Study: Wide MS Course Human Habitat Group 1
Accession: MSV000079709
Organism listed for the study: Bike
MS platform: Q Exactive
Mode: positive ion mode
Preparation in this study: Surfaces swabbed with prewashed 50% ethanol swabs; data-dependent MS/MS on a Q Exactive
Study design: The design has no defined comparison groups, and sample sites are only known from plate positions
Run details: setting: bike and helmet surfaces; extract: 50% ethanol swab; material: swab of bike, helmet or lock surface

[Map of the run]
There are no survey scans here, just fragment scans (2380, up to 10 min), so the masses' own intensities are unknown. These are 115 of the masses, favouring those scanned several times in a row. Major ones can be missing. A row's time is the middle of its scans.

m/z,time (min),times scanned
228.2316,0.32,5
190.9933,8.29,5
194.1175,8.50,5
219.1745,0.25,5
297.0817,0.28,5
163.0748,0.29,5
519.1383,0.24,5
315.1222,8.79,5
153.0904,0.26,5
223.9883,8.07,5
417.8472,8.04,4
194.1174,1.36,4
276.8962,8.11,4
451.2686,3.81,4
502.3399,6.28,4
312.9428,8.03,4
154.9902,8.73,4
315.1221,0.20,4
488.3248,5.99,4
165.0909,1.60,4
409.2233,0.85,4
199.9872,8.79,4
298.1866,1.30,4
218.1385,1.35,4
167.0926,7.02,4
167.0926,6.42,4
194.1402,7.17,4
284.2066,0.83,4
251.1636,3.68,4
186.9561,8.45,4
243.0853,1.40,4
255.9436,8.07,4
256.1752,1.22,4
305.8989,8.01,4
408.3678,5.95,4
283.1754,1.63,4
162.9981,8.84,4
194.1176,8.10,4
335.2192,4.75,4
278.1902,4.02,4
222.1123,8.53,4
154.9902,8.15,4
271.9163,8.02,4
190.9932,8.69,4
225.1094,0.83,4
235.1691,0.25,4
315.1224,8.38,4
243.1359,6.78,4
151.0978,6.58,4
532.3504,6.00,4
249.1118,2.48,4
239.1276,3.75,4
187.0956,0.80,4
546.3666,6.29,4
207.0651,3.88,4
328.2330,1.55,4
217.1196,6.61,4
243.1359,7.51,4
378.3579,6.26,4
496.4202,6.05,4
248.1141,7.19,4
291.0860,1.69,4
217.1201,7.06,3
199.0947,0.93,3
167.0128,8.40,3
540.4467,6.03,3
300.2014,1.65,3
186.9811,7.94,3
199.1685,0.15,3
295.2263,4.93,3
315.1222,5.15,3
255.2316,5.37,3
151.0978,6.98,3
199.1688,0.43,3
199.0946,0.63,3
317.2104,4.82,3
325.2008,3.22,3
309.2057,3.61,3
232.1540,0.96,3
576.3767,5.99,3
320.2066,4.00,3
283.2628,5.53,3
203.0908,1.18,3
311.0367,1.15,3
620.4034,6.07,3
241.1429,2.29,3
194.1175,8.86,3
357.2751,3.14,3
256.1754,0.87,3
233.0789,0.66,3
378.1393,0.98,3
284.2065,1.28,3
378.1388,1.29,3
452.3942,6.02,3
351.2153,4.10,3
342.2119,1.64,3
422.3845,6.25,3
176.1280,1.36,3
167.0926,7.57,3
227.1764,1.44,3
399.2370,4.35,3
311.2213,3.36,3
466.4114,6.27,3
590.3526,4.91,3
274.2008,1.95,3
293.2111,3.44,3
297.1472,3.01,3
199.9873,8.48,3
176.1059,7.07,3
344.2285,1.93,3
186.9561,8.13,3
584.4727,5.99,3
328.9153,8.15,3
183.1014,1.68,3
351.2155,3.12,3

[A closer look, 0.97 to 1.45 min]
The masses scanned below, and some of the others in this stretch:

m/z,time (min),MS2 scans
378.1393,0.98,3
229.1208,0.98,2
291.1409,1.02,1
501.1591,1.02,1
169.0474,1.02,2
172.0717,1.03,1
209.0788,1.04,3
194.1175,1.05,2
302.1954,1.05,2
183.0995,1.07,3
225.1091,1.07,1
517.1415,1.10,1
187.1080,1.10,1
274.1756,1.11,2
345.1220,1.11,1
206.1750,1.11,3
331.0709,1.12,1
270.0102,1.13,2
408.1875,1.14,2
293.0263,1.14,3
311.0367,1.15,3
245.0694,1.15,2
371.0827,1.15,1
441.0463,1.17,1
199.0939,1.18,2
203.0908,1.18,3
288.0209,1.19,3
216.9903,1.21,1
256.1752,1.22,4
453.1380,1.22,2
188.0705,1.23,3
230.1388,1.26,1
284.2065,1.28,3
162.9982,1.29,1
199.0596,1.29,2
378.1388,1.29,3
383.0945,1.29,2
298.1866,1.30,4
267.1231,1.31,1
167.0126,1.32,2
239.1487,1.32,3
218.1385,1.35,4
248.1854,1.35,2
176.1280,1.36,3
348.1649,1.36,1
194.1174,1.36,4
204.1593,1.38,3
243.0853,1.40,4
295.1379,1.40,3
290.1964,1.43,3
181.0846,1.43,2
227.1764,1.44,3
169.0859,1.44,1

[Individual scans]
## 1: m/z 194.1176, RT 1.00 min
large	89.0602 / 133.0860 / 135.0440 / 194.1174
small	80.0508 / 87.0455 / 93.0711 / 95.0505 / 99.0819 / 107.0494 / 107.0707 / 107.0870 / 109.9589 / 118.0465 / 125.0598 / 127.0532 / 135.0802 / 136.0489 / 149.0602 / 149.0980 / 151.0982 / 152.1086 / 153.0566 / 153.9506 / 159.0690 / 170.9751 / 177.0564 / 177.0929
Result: The ion is C11H16NO2+. Estimated probability 0.99.
Peak formulas, by exact mass:
- 107.0494 C7H7O+ (loss of C4H9NO)
- 125.0598 C7H9O2+ (loss of C4H7N)
- 135.0440 C8H7O2+ (loss of C3H9N)
- 135.0802 C9H11O+ (loss of C2H5NO)
- 149.0602 C9H9O2+ (loss of C2H7N)
- 194.1174 C11H16NO2+ (precursor)

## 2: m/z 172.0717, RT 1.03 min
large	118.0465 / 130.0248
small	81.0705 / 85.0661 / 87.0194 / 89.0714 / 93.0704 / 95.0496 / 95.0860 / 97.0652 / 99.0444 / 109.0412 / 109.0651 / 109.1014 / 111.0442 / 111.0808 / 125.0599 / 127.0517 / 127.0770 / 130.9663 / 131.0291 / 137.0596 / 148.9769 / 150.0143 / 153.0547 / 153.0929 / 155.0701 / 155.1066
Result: C6H10N3O3+; most likely C6H9N3O3 as [M+H]+. No structure assigned. Estimated probability 0.95.
Peak formulas, by exact mass:
- 87.0194 C2H3N2O2+ (loss of C4H7NO)
- 89.0714 C3H9N2O+ (loss of C3HNO2)
- 99.0444 C5H7O2+ (loss of CH3N3O)
- 130.0248 C3H4N3O3+ (loss of C3H6)

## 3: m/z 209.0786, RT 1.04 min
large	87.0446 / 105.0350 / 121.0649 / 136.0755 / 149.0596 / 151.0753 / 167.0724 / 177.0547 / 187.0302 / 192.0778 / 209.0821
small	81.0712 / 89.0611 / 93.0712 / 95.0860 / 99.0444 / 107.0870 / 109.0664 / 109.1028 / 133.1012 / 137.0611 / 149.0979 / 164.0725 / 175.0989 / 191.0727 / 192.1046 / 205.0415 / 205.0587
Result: Fragments with one fitting formula: 99.0444 C5H7O2+, 95.0860 C7H11+, 87.0446 C4H7O2+.

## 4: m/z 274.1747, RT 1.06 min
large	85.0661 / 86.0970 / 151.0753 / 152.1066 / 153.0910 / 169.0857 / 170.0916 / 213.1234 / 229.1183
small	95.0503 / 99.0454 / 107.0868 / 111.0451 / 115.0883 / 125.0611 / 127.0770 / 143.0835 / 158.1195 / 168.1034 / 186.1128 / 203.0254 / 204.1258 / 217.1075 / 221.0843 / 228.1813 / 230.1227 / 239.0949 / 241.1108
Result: Mass differences fit C2H7N to 229.1183. Fragments with one fitting formula: 86.0970 C5H12N+.

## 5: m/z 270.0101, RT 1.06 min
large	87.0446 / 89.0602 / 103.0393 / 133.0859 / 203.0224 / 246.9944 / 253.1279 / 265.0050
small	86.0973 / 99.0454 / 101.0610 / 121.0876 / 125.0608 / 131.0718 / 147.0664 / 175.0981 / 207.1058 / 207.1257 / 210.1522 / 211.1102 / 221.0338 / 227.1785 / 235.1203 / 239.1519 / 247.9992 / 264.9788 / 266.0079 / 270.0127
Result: No annotation.

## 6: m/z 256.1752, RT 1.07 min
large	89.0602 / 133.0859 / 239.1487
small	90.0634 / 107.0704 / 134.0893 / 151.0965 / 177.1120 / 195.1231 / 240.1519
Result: pentaethylene glycol, OCCOCCOCCOCCOCCO; C10H22O6, [M+NH4]+. No standard was run. Estimated probability 0.91. Likely class: Organooxygen compounds.
Candidates for C10H22O6 [M+NH4]+, with the chance of each:
- 0.91 pentaethylene glycol, OCCOCCOCCOCCOCCO
- 0.09 not listed
Peak formulas, by exact mass:
- 89.0602 C4H9O2+
- 133.0859 C6H13O3+
- 151.0965 C6H15O4+
- 177.1120 C8H17O4+
- 195.1231 C8H19O5+ (loss of C2H7NO)
- 239.1487 C10H23O6+ (loss of NH3)

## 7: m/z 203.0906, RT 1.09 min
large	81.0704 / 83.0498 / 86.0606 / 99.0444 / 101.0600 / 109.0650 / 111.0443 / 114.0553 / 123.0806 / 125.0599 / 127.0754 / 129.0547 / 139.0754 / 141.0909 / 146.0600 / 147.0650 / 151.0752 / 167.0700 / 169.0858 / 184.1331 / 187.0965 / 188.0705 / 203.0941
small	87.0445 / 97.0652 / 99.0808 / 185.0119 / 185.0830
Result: The ion is C9H15O5+. Estimated probability 0.98.
Peak formulas, by exact mass:
- 81.0704 C6H9+
- 83.0498 C5H7O+
- 87.0445 C4H7O2+
- 97.0652 C6H9O+
- 99.0444 C5H7O2+
- 99.0808 C6H11O+
- 101.0600 C5H9O2+
- 109.0650 C7H9O+ (loss of C2H6O4)
- 111.0443 C6H7O2+ (loss of C3H8O3)
- 123.0806 C8H11O+ (loss of CH4O4)
- 125.0599 C7H9O2+ (loss of C2H6O3)
- 127.0754 C7H11O2+ (loss of C2H4O3)
- 129.0547 C6H9O3+ (loss of C3H6O2)
- 139.0754 C8H11O2+ (loss of CH2O2 + H2O)
- 141.0909 C8H13O2+ (loss of CH2O3)
- 167.0700 C9H11O3+ (loss of 2 H2O)
- 203.0941 C9H15O5+ (precursor)

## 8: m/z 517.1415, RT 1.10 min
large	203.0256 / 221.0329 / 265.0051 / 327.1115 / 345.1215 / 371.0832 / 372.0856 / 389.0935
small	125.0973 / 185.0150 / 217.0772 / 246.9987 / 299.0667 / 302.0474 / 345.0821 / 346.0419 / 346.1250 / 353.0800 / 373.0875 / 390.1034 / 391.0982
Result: Mass differences fit C6H10O4 to 371.0832. Ranked ion formulas (unconfirmed): C17H30N2O14P+ 0.16.

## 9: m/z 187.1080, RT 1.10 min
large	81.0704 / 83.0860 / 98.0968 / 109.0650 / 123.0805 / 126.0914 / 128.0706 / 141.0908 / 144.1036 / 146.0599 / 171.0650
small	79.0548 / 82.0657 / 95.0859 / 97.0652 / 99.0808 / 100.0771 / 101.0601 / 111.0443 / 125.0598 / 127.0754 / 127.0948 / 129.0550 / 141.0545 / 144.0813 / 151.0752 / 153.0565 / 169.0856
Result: C8H15N2O3+; most likely C8H14N2O3 as [M+H]+. No structure assigned. Estimated probability 0.79.
Peak formulas, by exact mass:
- 79.0548 C6H7+
- 81.0704 C6H9+
- 82.0657 C5H8N+
- 83.0860 C6H11+
- 95.0859 C7H11+ (loss of CH4N2O3)
- 97.0652 C6H9O+ (loss of C2H6N2O2)
- 98.0968 C6H12N+ (loss of C2H3NO3)
- 99.0808 C6H11O+ (loss of C2H4N2O2)
- 101.0601 C5H9O2+ (loss of C3H6N2O)
- 109.0650 C7H9O+ (loss of CH6N2O2)
- 111.0443 C6H7O2+ (loss of C2H8N2O)
- 125.0598 C7H9O2+ (loss of CH6N2O)
- 126.0914 C7H12NO+ (loss of CH3NO2)
- 127.0754 C7H11O2+ (loss of CH4N2O)
- 128.0706 C6H10NO2+ (loss of C2H5NO)
- 129.0550 C6H9O3+ (loss of C2H6N2)
- 141.0545 C7H9O3+ (loss of CH6N2)

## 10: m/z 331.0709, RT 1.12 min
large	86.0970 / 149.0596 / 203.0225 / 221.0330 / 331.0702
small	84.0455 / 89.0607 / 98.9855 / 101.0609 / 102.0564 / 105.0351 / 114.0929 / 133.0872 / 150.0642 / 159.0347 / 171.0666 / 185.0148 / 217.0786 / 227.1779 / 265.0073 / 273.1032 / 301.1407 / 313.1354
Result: Mass differences fit C6H10O4 to 185.0148. Fragments with one fitting formula: 86.0970 C5H12N+.

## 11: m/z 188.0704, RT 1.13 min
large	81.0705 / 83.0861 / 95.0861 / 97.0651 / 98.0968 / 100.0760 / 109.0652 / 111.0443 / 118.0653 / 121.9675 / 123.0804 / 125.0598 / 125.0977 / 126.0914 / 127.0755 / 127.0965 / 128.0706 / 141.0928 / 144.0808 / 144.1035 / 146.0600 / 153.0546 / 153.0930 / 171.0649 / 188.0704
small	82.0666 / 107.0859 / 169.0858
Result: The ion is C11H10NO2+.

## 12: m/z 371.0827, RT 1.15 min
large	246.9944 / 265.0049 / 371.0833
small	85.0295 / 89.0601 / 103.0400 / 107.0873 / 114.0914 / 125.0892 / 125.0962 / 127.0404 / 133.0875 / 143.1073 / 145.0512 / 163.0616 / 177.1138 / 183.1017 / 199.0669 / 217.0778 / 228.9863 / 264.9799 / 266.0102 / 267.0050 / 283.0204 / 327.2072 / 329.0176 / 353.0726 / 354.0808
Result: Mass differences fit H2O to 353.0726. Ranked ion formulas (unconfirmed): C13H15N4O9+ 0.70. Top candidate: [M+H]+ of C13H14N4O9. If C13H15N4O9+: fragments: 353.0726 C13H13N4O8+, 283.0204 C10H7N2O8+, 265.0049 C5H5N4O9+, 246.9944 C5H3N4O8+, 183.1017 C10H15O3+, 163.0616 C7H7N4O+, 145.0512 C7H5N4+, 103.0400 C4H7O3+, 89.0601 C4H9O2+.

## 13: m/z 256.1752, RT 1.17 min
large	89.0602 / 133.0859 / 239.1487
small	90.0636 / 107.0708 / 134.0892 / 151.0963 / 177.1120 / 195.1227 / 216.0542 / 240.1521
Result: pentaethylene glycol, OCCOCCOCCOCCOCCO; C10H22O6, [M+NH4]+. No standard was run. Estimated probability 0.90.
Candidates for C10H22O6 [M+NH4]+, with the chance of each:
- 0.90 pentaethylene glycol, OCCOCCOCCOCCOCCO
- 0.10 not listed
Peak formulas, by exact mass:
- 89.0602 C4H9O2+
- 133.0859 C6H13O3+
- 151.0963 C6H15O4+
- 177.1120 C8H17O4+
- 195.1227 C8H19O5+ (loss of C2H7NO)
- 239.1487 C10H23O6+ (loss of NH3)

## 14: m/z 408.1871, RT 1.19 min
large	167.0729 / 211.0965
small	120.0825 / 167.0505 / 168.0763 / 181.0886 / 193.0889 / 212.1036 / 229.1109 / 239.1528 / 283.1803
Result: The ion is C17H30NO10+. Estimated probability 1.00.
Peak formulas, by exact mass:
- 167.0729 C12H9N+•
- 211.0965 C11H15O4+
- 229.1109 C14H15NO2+•

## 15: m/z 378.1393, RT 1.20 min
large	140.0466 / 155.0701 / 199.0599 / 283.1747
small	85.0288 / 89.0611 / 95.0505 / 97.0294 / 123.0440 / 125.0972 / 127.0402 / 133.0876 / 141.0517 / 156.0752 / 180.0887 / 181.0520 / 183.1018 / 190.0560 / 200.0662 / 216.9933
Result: [M+NH4]+ of C15H20O10: Glucosyringic acid, COc1cc(C(=O)O)cc(OC)c1OC1OC(CO)C(O)C(O)C1O, or an isomer much like it. Estimated probability 0.93.
Candidates for C15H20O10 [M+NH4]+, with the chance of each:
- 0.40 Glucosyringic acid, COc1cc(C(=O)O)cc(OC)c1OC1OC(CO)C(O)C(O)C1O
- 0.12 Benzoic acid + 1O, 2MeO, O-Hex, COc1cc(C(=O)OC2OC(CO)C(O)C(O)C2O)cc(OC)c1O
- 0.48 not listed
Peak formulas, by exact mass:
- 85.0288 C4H5O2+
- 123.0440 C7H7O2+
- 140.0466 C7H8O3+•
- 155.0701 C8H11O3+
- 199.0599 C9H11O5+

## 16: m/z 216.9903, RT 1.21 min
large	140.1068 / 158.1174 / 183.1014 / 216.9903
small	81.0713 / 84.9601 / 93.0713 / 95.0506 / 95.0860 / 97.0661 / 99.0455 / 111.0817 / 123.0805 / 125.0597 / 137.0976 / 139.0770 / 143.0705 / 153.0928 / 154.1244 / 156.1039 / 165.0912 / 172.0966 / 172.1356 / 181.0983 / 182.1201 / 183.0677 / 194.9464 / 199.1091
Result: Unassigned.

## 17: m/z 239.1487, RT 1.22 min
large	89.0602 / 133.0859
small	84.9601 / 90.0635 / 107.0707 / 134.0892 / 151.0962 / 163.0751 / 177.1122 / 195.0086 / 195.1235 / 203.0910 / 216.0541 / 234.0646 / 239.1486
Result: The ion is C10H23O6+. Estimated probability 1.00. Likely class: Organooxygen compounds. Possibly formed in the source.
Peak formulas, by exact mass:
- 89.0602 C4H9O2+
- 133.0859 C6H13O3+
- 151.0962 C6H15O4+ (loss of C4H8O2)
- 177.1122 C8H17O4+ (loss of C2H6O2)
- 195.1235 C8H19O5+ (loss of C2H4O)
- 239.1486 C10H23O6+ (precursor)

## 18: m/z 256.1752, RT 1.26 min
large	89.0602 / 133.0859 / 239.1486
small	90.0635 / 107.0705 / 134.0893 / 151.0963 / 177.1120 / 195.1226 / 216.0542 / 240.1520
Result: pentaethylene glycol, OCCOCCOCCOCCOCCO; C10H22O6, [M+NH4]+. No standard was run. Estimated probability 0.91. Likely class: Organooxygen compounds.
Candidates for C10H22O6 [M+NH4]+, with the chance of each:
- 0.91 pentaethylene glycol, OCCOCCOCCOCCOCCO
- 0.09 not listed
Peak formulas, by exact mass:
- 89.0602 C4H9O2+
- 133.0859 C6H13O3+
- 151.0963 C6H15O4+
- 177.1120 C8H17O4+
- 195.1226 C8H19O5+ (loss of C2H7NO)
- 239.1486 C10H23O6+ (loss of NH3)

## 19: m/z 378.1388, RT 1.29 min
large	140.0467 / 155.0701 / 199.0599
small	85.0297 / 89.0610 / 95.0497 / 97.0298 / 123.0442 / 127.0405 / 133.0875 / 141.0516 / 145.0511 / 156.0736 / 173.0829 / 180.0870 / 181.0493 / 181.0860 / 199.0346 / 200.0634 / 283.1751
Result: [M+NH4]+ of C15H20O10: Glucosyringic acid, COc1cc(C(=O)O)cc(OC)c1OC1OC(CO)C(O)C(O)C1O, or an isomer much like it. Estimated probability 0.94. Likely class: Tannins.
Candidates for C15H20O10 [M+NH4]+, with the chance of each:
- 0.40 Glucosyringic acid, COc1cc(C(=O)O)cc(OC)c1OC1OC(CO)C(O)C(O)C1O
- 0.12 Benzoic acid + 1O, 2MeO, O-Hex, COc1cc(C(=O)OC2OC(CO)C(O)C(O)C2O)cc(OC)c1O
- 0.48 not listed
Peak formulas, by exact mass:
- 95.0497 C6H7O+
- 123.0442 C7H7O2+
- 140.0467 C7H8O3+•
- 155.0701 C8H11O3+
- 180.0870 C6H14NO5+
- 181.0493 C9H9O4+
- 181.0860 C10H13O3+
- 199.0599 C9H11O5+

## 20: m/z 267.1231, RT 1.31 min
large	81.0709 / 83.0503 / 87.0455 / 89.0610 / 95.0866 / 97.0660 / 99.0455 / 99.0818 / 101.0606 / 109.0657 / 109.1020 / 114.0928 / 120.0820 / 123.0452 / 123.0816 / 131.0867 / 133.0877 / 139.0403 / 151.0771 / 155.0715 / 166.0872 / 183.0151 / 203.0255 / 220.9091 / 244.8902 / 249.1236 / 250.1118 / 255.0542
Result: Fragments with one fitting formula: 109.1020 C8H13+.

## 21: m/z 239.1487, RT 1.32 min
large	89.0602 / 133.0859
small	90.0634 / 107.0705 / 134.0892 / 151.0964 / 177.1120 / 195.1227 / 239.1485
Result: The ion is C10H23O6+. Estimated probability 1.00. Likely class: Organooxygen compounds. Possibly formed in the source.
Peak formulas, by exact mass:
- 89.0602 C4H9O2+
- 133.0859 C6H13O3+
- 151.0964 C6H15O4+ (loss of C4H8O2)
- 177.1120 C8H17O4+ (loss of C2H6O2)
- 195.1227 C8H19O5+ (loss of C2H4O)
- 239.1485 C10H23O6+ (precursor)

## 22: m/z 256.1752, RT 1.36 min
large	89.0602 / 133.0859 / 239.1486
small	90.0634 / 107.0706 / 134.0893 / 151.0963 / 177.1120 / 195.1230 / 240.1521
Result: pentaethylene glycol, OCCOCCOCCOCCOCCO; C10H22O6, [M+NH4]+. No standard was run. Estimated probability 0.91. Likely class: Organooxygen compounds.
Candidates for C10H22O6 [M+NH4]+, with the chance of each:
- 0.91 pentaethylene glycol, OCCOCCOCCOCCOCCO
- 0.09 not listed
Peak formulas, by exact mass:
- 89.0602 C4H9O2+
- 133.0859 C6H13O3+
- 151.0963 C6H15O4+
- 177.1120 C8H17O4+
- 195.1230 C8H19O5+ (loss of C2H7NO)
- 239.1486 C10H23O6+ (loss of NH3)

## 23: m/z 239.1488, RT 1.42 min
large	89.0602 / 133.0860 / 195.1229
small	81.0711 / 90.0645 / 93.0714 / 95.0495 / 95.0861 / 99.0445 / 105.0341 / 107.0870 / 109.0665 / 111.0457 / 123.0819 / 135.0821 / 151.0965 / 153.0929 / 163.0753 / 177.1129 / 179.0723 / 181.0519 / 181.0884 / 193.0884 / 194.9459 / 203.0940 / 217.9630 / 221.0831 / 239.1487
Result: The ion is C10H23O6+. Estimated probability 1.00. Likely class: Organooxygen compounds. Possibly formed in the source.
Peak formulas, by exact mass:
- 89.0602 C4H9O2+
- 95.0495 C6H7O+
- 95.0861 C7H11+
- 99.0445 C5H7O2+
- 105.0341 C7H5O+
- 133.0860 C6H13O3+
- 151.0965 C6H15O4+ (loss of C4H8O2)
- 177.1129 C8H17O4+ (loss of C2H6O2)
- 195.1229 C8H19O5+ (loss of C2H4O)
- 239.1487 C10H23O6+ (precursor)

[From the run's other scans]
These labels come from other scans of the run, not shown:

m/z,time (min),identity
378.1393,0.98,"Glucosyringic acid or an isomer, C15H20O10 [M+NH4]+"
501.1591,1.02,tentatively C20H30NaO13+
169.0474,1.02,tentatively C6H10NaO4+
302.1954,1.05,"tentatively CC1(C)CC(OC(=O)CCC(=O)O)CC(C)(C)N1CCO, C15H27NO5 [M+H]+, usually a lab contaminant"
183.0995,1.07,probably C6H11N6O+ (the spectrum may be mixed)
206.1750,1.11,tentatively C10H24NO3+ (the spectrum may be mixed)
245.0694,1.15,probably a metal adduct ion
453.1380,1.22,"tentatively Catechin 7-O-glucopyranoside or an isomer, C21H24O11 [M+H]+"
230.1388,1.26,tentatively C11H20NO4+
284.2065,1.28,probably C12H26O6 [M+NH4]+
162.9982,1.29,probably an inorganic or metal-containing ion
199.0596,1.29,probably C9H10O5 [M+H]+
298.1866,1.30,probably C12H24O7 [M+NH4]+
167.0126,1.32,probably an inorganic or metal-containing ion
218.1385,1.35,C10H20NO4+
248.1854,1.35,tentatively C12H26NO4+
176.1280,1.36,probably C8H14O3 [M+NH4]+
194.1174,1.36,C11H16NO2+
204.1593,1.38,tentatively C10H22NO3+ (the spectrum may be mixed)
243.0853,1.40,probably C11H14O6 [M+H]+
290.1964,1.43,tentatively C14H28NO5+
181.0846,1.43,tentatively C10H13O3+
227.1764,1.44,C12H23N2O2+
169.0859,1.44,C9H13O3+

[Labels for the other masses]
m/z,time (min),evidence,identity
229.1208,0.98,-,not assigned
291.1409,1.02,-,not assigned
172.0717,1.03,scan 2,probably C6H9N3O3 [M+H]+
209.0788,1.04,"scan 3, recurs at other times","not assigned (perhaps background, or a peak's tail)"
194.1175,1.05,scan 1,C11H16NO2+
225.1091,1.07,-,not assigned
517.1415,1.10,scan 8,not assigned
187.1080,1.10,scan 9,probably C8H14N2O3 [M+H]+
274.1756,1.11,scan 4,not assigned
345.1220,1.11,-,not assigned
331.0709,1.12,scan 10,not assigned
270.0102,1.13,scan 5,not assigned
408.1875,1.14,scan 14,C17H30NO10+
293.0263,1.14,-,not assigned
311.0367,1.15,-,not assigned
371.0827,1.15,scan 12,not assigned
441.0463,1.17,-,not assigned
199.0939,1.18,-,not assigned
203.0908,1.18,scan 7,C9H15O5+
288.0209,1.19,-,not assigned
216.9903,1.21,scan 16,not assigned
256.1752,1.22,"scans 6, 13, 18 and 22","pentaethylene glycol, C10H22O6 [M+NH4]+, usually a lab contaminant"
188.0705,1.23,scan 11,probably C11H10NO2+
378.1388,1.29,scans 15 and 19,"Glucosyringic acid or an isomer, C15H20O10 [M+NH4]+"
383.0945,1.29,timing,probably [M+Na]+ of the molecule that gives 378.1388 (Glucosyringic acid or an isomer)
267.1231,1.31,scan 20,not assigned
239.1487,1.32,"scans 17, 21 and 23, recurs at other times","C10H23O6+ (perhaps background, or a peak's tail)"
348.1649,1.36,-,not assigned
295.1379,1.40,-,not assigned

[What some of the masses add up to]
- At 1.29 min, 2 masses probably come from one molecule, Glucosyringic acid or an isomer (C15H20O10): 378.1388 [M+NH4]+ and 383.0945 [M+Na]+.